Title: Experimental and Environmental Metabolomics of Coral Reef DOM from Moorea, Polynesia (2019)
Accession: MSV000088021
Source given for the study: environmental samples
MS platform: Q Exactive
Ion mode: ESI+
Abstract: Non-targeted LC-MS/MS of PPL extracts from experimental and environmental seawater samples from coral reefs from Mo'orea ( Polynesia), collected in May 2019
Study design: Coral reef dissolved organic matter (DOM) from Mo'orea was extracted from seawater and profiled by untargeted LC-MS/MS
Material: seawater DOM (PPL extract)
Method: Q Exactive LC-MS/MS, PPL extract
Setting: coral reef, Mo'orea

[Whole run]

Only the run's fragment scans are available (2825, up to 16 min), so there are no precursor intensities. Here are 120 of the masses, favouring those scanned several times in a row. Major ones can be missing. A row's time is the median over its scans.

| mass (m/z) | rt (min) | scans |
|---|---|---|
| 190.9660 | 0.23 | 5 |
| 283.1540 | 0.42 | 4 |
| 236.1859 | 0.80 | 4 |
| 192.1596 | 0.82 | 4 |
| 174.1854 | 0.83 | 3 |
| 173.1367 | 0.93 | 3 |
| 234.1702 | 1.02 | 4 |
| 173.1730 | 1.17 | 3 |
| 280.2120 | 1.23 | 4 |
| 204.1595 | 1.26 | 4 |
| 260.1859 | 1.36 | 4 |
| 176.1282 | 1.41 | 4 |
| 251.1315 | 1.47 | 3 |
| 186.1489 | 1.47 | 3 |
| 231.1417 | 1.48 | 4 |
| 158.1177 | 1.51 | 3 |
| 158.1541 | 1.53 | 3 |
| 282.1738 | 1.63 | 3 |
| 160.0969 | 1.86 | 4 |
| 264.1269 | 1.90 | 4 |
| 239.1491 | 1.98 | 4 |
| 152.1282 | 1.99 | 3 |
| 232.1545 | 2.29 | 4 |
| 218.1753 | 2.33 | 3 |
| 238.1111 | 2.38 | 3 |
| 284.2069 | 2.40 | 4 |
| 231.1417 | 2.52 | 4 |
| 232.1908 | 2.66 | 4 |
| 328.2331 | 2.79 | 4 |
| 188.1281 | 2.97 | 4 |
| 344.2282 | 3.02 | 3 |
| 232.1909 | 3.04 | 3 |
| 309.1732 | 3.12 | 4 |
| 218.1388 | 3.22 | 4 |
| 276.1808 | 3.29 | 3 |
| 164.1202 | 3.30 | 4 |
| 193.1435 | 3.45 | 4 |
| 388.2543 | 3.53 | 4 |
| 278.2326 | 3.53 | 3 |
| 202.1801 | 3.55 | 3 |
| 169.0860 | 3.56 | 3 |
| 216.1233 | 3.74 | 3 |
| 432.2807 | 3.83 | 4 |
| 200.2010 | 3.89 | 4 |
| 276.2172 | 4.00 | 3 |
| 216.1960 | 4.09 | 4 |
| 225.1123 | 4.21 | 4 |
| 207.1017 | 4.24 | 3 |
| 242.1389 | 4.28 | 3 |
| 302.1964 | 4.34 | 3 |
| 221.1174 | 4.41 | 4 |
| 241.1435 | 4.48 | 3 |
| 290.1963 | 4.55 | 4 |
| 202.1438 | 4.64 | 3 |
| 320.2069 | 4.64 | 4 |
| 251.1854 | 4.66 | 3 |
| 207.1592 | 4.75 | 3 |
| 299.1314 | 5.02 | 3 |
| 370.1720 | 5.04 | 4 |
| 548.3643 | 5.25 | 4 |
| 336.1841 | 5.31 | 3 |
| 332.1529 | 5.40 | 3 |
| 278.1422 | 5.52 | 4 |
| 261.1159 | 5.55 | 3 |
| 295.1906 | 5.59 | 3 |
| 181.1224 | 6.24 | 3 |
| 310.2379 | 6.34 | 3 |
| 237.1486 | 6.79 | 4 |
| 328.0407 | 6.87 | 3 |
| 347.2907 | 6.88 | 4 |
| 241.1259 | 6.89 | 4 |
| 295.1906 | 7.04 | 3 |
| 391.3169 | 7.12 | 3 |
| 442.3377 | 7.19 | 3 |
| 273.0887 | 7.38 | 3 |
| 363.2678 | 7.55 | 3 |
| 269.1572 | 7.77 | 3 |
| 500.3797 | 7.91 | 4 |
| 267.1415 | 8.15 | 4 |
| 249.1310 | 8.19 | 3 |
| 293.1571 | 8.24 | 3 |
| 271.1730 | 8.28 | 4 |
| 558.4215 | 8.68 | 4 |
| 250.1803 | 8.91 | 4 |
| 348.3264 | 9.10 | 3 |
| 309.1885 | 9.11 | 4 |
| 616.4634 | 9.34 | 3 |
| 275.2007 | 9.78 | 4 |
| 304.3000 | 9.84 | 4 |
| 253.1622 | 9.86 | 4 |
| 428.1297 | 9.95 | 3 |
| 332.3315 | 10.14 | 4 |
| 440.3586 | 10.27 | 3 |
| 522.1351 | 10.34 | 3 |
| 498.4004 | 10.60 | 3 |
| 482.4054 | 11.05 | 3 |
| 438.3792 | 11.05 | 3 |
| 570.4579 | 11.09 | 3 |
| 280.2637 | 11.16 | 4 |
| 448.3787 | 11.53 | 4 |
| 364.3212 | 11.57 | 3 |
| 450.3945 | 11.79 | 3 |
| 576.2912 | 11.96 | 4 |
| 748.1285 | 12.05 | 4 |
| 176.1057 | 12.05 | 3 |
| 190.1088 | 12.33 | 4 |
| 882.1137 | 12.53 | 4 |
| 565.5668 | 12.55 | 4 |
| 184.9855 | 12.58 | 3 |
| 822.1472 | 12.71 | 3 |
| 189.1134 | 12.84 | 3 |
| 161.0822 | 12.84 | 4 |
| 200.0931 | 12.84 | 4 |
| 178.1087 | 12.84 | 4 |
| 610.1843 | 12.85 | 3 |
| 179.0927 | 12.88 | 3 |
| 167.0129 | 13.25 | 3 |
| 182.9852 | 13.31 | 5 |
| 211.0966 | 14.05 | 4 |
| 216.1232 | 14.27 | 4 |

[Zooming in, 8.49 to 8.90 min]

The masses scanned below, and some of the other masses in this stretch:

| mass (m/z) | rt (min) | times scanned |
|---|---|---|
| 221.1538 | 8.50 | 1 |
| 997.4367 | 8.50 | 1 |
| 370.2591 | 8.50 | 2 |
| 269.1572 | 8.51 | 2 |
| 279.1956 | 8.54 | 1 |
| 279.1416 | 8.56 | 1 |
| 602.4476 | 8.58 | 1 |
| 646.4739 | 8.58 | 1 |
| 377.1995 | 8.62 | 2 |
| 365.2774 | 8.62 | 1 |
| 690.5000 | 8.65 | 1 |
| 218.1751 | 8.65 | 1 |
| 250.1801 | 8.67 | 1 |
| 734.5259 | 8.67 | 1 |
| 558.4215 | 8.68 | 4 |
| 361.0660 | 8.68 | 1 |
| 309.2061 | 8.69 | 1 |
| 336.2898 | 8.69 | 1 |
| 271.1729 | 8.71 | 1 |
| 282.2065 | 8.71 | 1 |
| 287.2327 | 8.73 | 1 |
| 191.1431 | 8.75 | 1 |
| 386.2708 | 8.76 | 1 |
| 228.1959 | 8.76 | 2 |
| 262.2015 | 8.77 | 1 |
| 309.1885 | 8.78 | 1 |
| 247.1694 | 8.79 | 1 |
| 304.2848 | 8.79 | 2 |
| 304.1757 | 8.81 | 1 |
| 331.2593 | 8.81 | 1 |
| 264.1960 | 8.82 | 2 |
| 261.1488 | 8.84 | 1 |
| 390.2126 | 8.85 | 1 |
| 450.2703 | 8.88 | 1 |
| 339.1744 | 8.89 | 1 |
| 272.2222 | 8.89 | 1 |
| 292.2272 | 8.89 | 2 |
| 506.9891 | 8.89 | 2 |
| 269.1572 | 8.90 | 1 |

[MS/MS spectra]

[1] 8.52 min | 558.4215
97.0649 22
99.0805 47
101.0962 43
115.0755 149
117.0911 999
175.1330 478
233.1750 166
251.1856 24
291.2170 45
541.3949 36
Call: Tentatively PPG (9), CC(O)COC(C)COC(C)COC(C)COC(C)COC(C)COC(C)COC(C)COC(C)CO (C27H56O10, [M+NH4]+). Confidence 0.67. Likely class: Organooxygen compounds.
Candidates for C27H56O10 [M+NH4]+, with the chance of each:
- PPG (9), CC(O)COC(C)COC(C)COC(C)COC(C)COC(C)COC(C)COC(C)COC(C)CO: 67%
- other: 33%
Fragment ions:
- 99.0805 C6H11O+
- 101.0962 C6H13O+
- 115.0755 C6H11O2+
- 117.0911 C6H13O2+
- 175.1330 C9H19O3+
- 233.1750 C12H25O4+
- 291.2170 C15H31O5+

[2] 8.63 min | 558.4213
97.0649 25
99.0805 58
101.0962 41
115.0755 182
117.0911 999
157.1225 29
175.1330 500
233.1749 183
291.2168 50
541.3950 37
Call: Tentatively PPG (9), CC(O)COC(C)COC(C)COC(C)COC(C)COC(C)COC(C)COC(C)COC(C)CO (C27H56O10, [M+NH4]+). Confidence 0.67. Likely class: Organooxygen compounds.
Candidates for C27H56O10 [M+NH4]+, with the chance of each:
- PPG (9), CC(O)COC(C)COC(C)COC(C)COC(C)COC(C)COC(C)COC(C)COC(C)CO: 67%
- other: 33%
Fragment ions:
- 99.0805 C6H11O+
- 101.0962 C6H13O+
- 115.0755 C6H11O2+
- 117.0911 C6H13O2+
- 175.1330 C9H19O3+
- 233.1749 C12H25O4+
- 291.2168 C15H31O5+

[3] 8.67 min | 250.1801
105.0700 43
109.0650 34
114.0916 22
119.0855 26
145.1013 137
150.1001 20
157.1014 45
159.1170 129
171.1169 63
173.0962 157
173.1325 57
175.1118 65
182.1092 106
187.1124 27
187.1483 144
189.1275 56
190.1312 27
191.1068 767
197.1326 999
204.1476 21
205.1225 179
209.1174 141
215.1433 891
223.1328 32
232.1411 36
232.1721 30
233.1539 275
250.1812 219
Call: C15H24NO2+; most likely C15H20O2 as [M+NH4]+. No structure assigned. Confidence 0.96.
Fragment ions:
- 105.0700 C8H9+
- 145.1013 C11H13+
- 157.1014 C12H13+
- 159.1170 C12H15+
- 171.1169 C13H15+
- 173.0962 C12H13O+
- 173.1325 C13H17+
- 175.1118 C12H15O+
- 182.1092 C14H14+•
- 187.1483 C14H19+
- 189.1275 C13H17O+
- 191.1068 C12H15O2+
- 197.1326 C15H17+
- 205.1225 C13H17O2+
- 215.1433 C15H19O+
- 233.1539 C15H21O2+
- 250.1812 precursor

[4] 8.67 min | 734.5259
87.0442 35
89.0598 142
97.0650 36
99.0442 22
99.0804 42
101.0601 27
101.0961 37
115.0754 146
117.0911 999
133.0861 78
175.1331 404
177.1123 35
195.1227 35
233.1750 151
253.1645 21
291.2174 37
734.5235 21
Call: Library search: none. Ranked ion formulas (unconfirmed): C39H78NO7P2+, score 0.56. If right, neutral C39H77NO7P2, [M+H]+. Under C39H78NO7P2+: fragment formulas: 233.1750 C12H25O4+, 175.1331 C9H19O3+, 117.0911 C6H13O2+, 115.0754 C6H11O2+, 99.0804 C6H11O+.

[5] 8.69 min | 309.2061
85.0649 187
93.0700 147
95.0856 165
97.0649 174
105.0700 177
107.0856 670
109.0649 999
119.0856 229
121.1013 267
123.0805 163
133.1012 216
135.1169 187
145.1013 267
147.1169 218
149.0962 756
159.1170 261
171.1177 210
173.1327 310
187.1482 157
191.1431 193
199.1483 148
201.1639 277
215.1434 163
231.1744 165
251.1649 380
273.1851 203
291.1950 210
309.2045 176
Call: The ion is C18H29O4+. Confidence 0.99.
Fragment ions:
- 85.0649 C5H9O+
- 93.0700 C7H9+
- 95.0856 C7H11+
- 97.0649 C6H9O+
- 105.0700 C8H9+
- 107.0856 C8H11+
- 109.0649 C7H9O+
- 119.0856 C9H11+
- 133.1012 C10H13+
- 135.1169 C10H15+
- 145.1013 C11H13+
- 147.1169 C11H15+
- 149.0962 C10H13O+
- 159.1170 C12H15+
- 173.1327 C13H17+
- 187.1482 C14H19+
- 191.1431 C13H19O+
- 199.1483 C15H19+
- 201.1639 C15H21+
- 215.1434 C15H19O+
- 231.1744 C16H23O+
- 251.1649 C15H23O3+
- 273.1851 C18H25O2+
- 291.1950 C18H27O3+
- 309.2045 precursor

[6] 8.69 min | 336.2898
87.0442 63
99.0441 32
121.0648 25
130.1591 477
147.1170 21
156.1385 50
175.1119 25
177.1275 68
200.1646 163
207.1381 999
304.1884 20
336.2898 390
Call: The ion is C21H38NO2+. Confidence 0.99.
Fragment ions:
- 87.0442 C4H7O2+
- 130.1591 C8H20N+
- 156.1385 C9H18NO+
- 177.1275 C12H17O+
- 200.1646 C11H22NO2+
- 207.1381 C13H19O2+
- 336.2898 precursor

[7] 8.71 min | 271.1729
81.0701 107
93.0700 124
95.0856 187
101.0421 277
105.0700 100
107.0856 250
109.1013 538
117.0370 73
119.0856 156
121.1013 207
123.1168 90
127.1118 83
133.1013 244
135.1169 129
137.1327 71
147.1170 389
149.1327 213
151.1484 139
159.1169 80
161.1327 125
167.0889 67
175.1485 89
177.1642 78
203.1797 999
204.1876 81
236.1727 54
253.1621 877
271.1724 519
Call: The ion is C15H27O2S+. Confidence 0.91.
Fragment ions:
- 81.0701 C6H9+
- 93.0700 C7H9+
- 95.0856 C7H11+
- 101.0421 C5H9S+
- 105.0700 C8H9+
- 107.0856 C8H11+
- 109.1013 C8H13+
- 117.0370 C5H9OS+
- 119.0856 C9H11+
- 123.1168 C9H15+
- 127.1118 C8H15O+
- 133.1013 C10H13+
- 135.1169 C10H15+
- 137.1327 C10H17+
- 147.1170 C11H15+
- 149.1327 C11H17+
- 151.1484 C11H19+
- 159.1169 C12H15+
- 161.1327 C12H17+
- 167.0889 C10H15S+
- 175.1485 C13H19+
- 177.1642 C13H21+
- 203.1797 C15H23+
- 253.1621 C15H25OS+
- 271.1724 precursor

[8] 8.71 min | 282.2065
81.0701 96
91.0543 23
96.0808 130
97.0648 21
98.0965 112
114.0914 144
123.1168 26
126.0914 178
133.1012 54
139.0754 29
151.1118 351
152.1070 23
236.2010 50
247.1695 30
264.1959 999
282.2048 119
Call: The ion is C16H28NO3+. Confidence 1.00.
Fragment ions:
- 81.0701 C6H9+
- 96.0808 C6H10N+
- 98.0965 C6H12N+
- 114.0914 C6H12NO+
- 126.0914 C7H12NO+
- 133.1012 C10H13+
- 151.1118 C10H15O+
- 236.2010 C15H26NO+
- 264.1959 C16H26NO2+
- 282.2048 precursor

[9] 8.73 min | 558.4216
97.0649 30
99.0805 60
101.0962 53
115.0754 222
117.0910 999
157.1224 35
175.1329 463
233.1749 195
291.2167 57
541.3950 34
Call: Tentatively PPG (9), CC(O)COC(C)COC(C)COC(C)COC(C)COC(C)COC(C)COC(C)COC(C)CO (C27H56O10, [M+NH4]+). Confidence 0.67. Likely class: Organooxygen compounds.
Candidates for C27H56O10 [M+NH4]+, with the chance of each:
- PPG (9), CC(O)COC(C)COC(C)COC(C)COC(C)COC(C)COC(C)COC(C)COC(C)CO: 67%
- other: 33%
Fragment ions:
- 99.0805 C6H11O+
- 101.0962 C6H13O+
- 115.0754 C6H11O2+
- 117.0910 C6H13O2+
- 175.1329 C9H19O3+
- 233.1749 C12H25O4+
- 291.2167 C15H31O5+

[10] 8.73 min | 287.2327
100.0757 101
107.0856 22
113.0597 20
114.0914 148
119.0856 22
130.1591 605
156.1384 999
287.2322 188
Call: C15H31N2O3+; most likely C15H30N2O3 as [M+H]+. No structure assigned. Confidence 0.98.
Fragment ions:
- 100.0757 C5H10NO+
- 114.0914 C6H12NO+
- 130.1591 C8H20N+
- 156.1384 C9H18NO+
- 287.2322 precursor

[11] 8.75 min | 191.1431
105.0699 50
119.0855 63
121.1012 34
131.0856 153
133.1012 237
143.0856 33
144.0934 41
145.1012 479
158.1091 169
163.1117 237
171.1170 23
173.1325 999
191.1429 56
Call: The ion is C13H19O+. Confidence 1.00.
Fragment ions:
- 105.0699 C8H9+
- 119.0855 C9H11+
- 131.0856 C10H11+
- 133.1012 C10H13+
- 145.1012 C11H13+
- 158.1091 C12H14+•
- 163.1117 C11H15O+
- 173.1325 C13H17+
- 191.1429 precursor

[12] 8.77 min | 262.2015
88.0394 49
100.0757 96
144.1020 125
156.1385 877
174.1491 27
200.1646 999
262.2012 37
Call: The ion is C13H28NO4+. Confidence 0.99. Likely class: Carboxylic acids and derivatives.
Fragment ions:
- 88.0394 C3H6NO2+
- 100.0757 C5H10NO+
- 144.1020 C7H14NO2+
- 156.1385 C9H18NO+
- 200.1646 C11H22NO2+
- 262.2012 precursor

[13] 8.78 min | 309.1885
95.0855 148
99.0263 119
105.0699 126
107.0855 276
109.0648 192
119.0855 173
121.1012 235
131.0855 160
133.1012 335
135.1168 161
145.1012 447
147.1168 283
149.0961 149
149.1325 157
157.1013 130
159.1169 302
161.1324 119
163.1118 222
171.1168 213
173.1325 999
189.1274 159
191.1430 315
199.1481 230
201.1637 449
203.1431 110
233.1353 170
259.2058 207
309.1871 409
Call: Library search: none. Ranked ion formulas (unconfirmed): C18H29O2S+, score 0.48. Small ions: 173.1325 C13H17+, 163.1118 C11H15O+, 161.1324 C12H17+, 159.1169 C12H15+, 149.1325 C11H17+, 149.0961 C10H13O+, 147.1168 C11H15+, 145.1012 C11H13+, 135.1168 C10H15+, 133.1012 C10H13+, 131.0855 C10H11+, 119.0855 C9H11+, 109.0648 C7H9O+, 107.0855 C8H11+, 105.0699 C8H9+, 95.0855 C7H11+.

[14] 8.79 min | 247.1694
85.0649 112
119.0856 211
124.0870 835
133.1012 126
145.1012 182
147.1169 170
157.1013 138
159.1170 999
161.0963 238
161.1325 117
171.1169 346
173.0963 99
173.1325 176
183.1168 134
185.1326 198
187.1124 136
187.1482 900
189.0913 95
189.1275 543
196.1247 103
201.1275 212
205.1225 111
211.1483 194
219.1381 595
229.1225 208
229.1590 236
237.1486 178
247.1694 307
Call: The ion is C16H23O2+. Confidence 1.00.
Fragment ions:
- 85.0649 C5H9O+
- 119.0856 C9H11+
- 133.1012 C10H13+
- 145.1012 C11H13+
- 147.1169 C11H15+
- 157.1013 C12H13+
- 159.1170 C12H15+
- 161.0963 C11H13O+
- 161.1325 C12H17+
- 171.1169 C13H15+
- 173.0963 C12H13O+
- 173.1325 C13H17+
- 183.1168 C14H15+
- 185.1326 C14H17+
- 187.1124 C13H15O+
- 187.1482 C14H19+
- 189.0913 C12H13O2+
- 189.1275 C13H17O+
- 196.1247 C15H16+•
- 201.1275 C14H17O+
- 205.1225 C13H17O2+
- 211.1483 C16H19+
- 219.1381 C14H19O2+
- 229.1590 C16H21O+
- 247.1694 precursor

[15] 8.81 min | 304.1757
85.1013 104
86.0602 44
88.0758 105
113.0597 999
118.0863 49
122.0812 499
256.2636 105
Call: The ion is C14H26NO6+. Confidence 1.00. Likely class: Carboxylic acids and derivatives.
Fragment ions:
- 85.1013 C6H13+
- 113.0597 C6H9O2+

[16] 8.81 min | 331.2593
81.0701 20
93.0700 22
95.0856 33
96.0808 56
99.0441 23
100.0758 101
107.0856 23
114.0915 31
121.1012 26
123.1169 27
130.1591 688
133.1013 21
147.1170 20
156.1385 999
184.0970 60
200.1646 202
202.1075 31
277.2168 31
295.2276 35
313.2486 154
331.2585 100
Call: C17H35N2O4+; most likely C17H34N2O4 as [M+H]+. No structure assigned. Confidence 0.72.
Fragment ions:
- 96.0808 C6H10N+
- 100.0758 C5H10NO+
- 130.1591 C8H20N+
- 156.1385 C9H18NO+
- 200.1646 C11H22NO2+
- 313.2486 C17H33N2O3+
- 331.2585 precursor

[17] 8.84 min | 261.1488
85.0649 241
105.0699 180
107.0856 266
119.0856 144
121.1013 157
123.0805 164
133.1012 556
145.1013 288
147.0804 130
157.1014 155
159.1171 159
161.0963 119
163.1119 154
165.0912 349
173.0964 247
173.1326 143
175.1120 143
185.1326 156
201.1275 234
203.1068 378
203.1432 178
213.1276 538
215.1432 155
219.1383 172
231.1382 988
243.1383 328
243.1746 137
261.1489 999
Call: The ion is C16H21O3+. Confidence 1.00.
Fragment ions:
- 85.0649 C5H9O+
- 105.0699 C8H9+
- 107.0856 C8H11+
- 119.0856 C9H11+
- 133.1012 C10H13+
- 145.1013 C11H13+
- 147.0804 C10H11O+
- 157.1014 C12H13+
- 159.1171 C12H15+
- 161.0963 C11H13O+
- 163.1119 C11H15O+
- 165.0912 C10H13O2+
- 173.0964 C12H13O+
- 173.1326 C13H17+
- 175.1120 C12H15O+
- 185.1326 C14H17+
- 201.1275 C14H17O+
- 203.1068 C13H15O2+
- 203.1432 C14H19O+
- 213.1276 C15H17O+
- 215.1432 C15H19O+
- 219.1383 C14H19O2+
- 231.1382 C15H19O2+
- 243.1383 C16H19O2+
- 261.1489 precursor

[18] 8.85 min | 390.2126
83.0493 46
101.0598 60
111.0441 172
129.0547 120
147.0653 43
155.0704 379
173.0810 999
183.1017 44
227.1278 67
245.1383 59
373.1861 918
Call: C18H32NO8+; most likely C18H28O8 as [M+NH4]+. No structure assigned. Confidence 1.00. Likely class: Carboxylic acids and derivatives.
Candidates for C18H28O8 [M+NH4]+, with the chance of each:
- O=C1CCCCC(=O)OCCOC(=O)CCCCC(=O)OCCCCO1 (in silico): 11%
- other: 89%
Fragment ions:
- 83.0493 C5H7O+
- 101.0598 C5H9O2+
- 111.0441 C6H7O2+
- 129.0547 C6H9O3+
- 147.0653 C6H11O4+
- 155.0704 C8H11O3+
- 173.0810 C8H13O4+
- 183.1017 C10H15O3+
- 227.1278 C12H19O4+
- 245.1383 C12H21O5+
- 373.1861 C18H29O8+

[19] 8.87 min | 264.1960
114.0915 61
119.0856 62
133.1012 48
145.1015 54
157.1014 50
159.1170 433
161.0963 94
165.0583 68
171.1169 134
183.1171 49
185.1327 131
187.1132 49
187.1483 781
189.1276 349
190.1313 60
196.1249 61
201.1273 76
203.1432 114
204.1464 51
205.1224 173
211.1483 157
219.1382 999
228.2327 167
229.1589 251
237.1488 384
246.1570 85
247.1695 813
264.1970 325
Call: The ion is C16H26NO2+. Confidence 1.00.
Fragment ions:
- 119.0856 C9H11+
- 133.1012 C10H13+
- 145.1015 C11H13+
- 159.1170 C12H15+
- 161.0963 C11H13O+
- 171.1169 C13H15+
- 183.1171 C14H15+
- 185.1327 C14H17+
- 187.1483 C14H19+
- 189.1276 C13H17O+
- 201.1273 C14H17O+
- 203.1432 C14H19O+
- 205.1224 C13H17O2+
- 211.1483 C16H19+
- 219.1382 C14H19O2+
- 229.1589 C16H21O+
- 247.1695 C16H23O2+
- 264.1970 precursor

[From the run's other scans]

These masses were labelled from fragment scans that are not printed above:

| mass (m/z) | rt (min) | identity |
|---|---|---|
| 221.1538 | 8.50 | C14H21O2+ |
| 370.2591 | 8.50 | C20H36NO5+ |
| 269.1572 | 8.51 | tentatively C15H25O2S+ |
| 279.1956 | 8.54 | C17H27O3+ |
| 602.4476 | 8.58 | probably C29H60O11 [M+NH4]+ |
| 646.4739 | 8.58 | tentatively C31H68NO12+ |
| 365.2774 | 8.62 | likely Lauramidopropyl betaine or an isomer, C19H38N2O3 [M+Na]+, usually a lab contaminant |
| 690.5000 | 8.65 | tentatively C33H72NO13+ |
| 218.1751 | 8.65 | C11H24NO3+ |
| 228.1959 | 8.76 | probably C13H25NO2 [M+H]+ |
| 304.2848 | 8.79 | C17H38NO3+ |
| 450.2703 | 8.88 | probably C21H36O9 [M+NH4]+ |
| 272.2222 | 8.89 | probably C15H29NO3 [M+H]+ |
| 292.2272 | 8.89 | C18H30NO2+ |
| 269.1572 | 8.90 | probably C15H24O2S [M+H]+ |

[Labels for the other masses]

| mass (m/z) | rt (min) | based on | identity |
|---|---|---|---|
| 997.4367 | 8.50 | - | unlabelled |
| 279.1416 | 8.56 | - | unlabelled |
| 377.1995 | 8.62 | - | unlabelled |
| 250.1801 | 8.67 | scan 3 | probably C15H20O2 [M+NH4]+ |
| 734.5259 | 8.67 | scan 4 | unlabelled |
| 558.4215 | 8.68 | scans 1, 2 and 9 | tentatively PPG (9), C27H56O10 [M+NH4]+, usually a lab contaminant |
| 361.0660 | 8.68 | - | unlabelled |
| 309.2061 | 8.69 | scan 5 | C18H29O4+ |
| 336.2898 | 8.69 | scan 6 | C21H38NO2+ |
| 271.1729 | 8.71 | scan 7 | C15H27O2S+ |
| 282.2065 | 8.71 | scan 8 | C16H28NO3+ |
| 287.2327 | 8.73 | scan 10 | probably C15H30N2O3 [M+H]+ |
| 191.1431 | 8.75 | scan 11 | C13H19O+ |
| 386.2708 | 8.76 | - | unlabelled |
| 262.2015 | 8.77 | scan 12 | C13H28NO4+ |
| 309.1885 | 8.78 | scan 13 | unlabelled |
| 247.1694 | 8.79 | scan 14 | C16H23O2+ |
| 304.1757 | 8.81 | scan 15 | C14H26NO6+ |
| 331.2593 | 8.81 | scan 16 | probably C17H34N2O4 [M+H]+ |
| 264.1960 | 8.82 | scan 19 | C16H26NO2+ |
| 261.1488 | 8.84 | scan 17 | C16H21O3+ |
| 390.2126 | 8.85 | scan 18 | probably C18H28O8 [M+NH4]+ |
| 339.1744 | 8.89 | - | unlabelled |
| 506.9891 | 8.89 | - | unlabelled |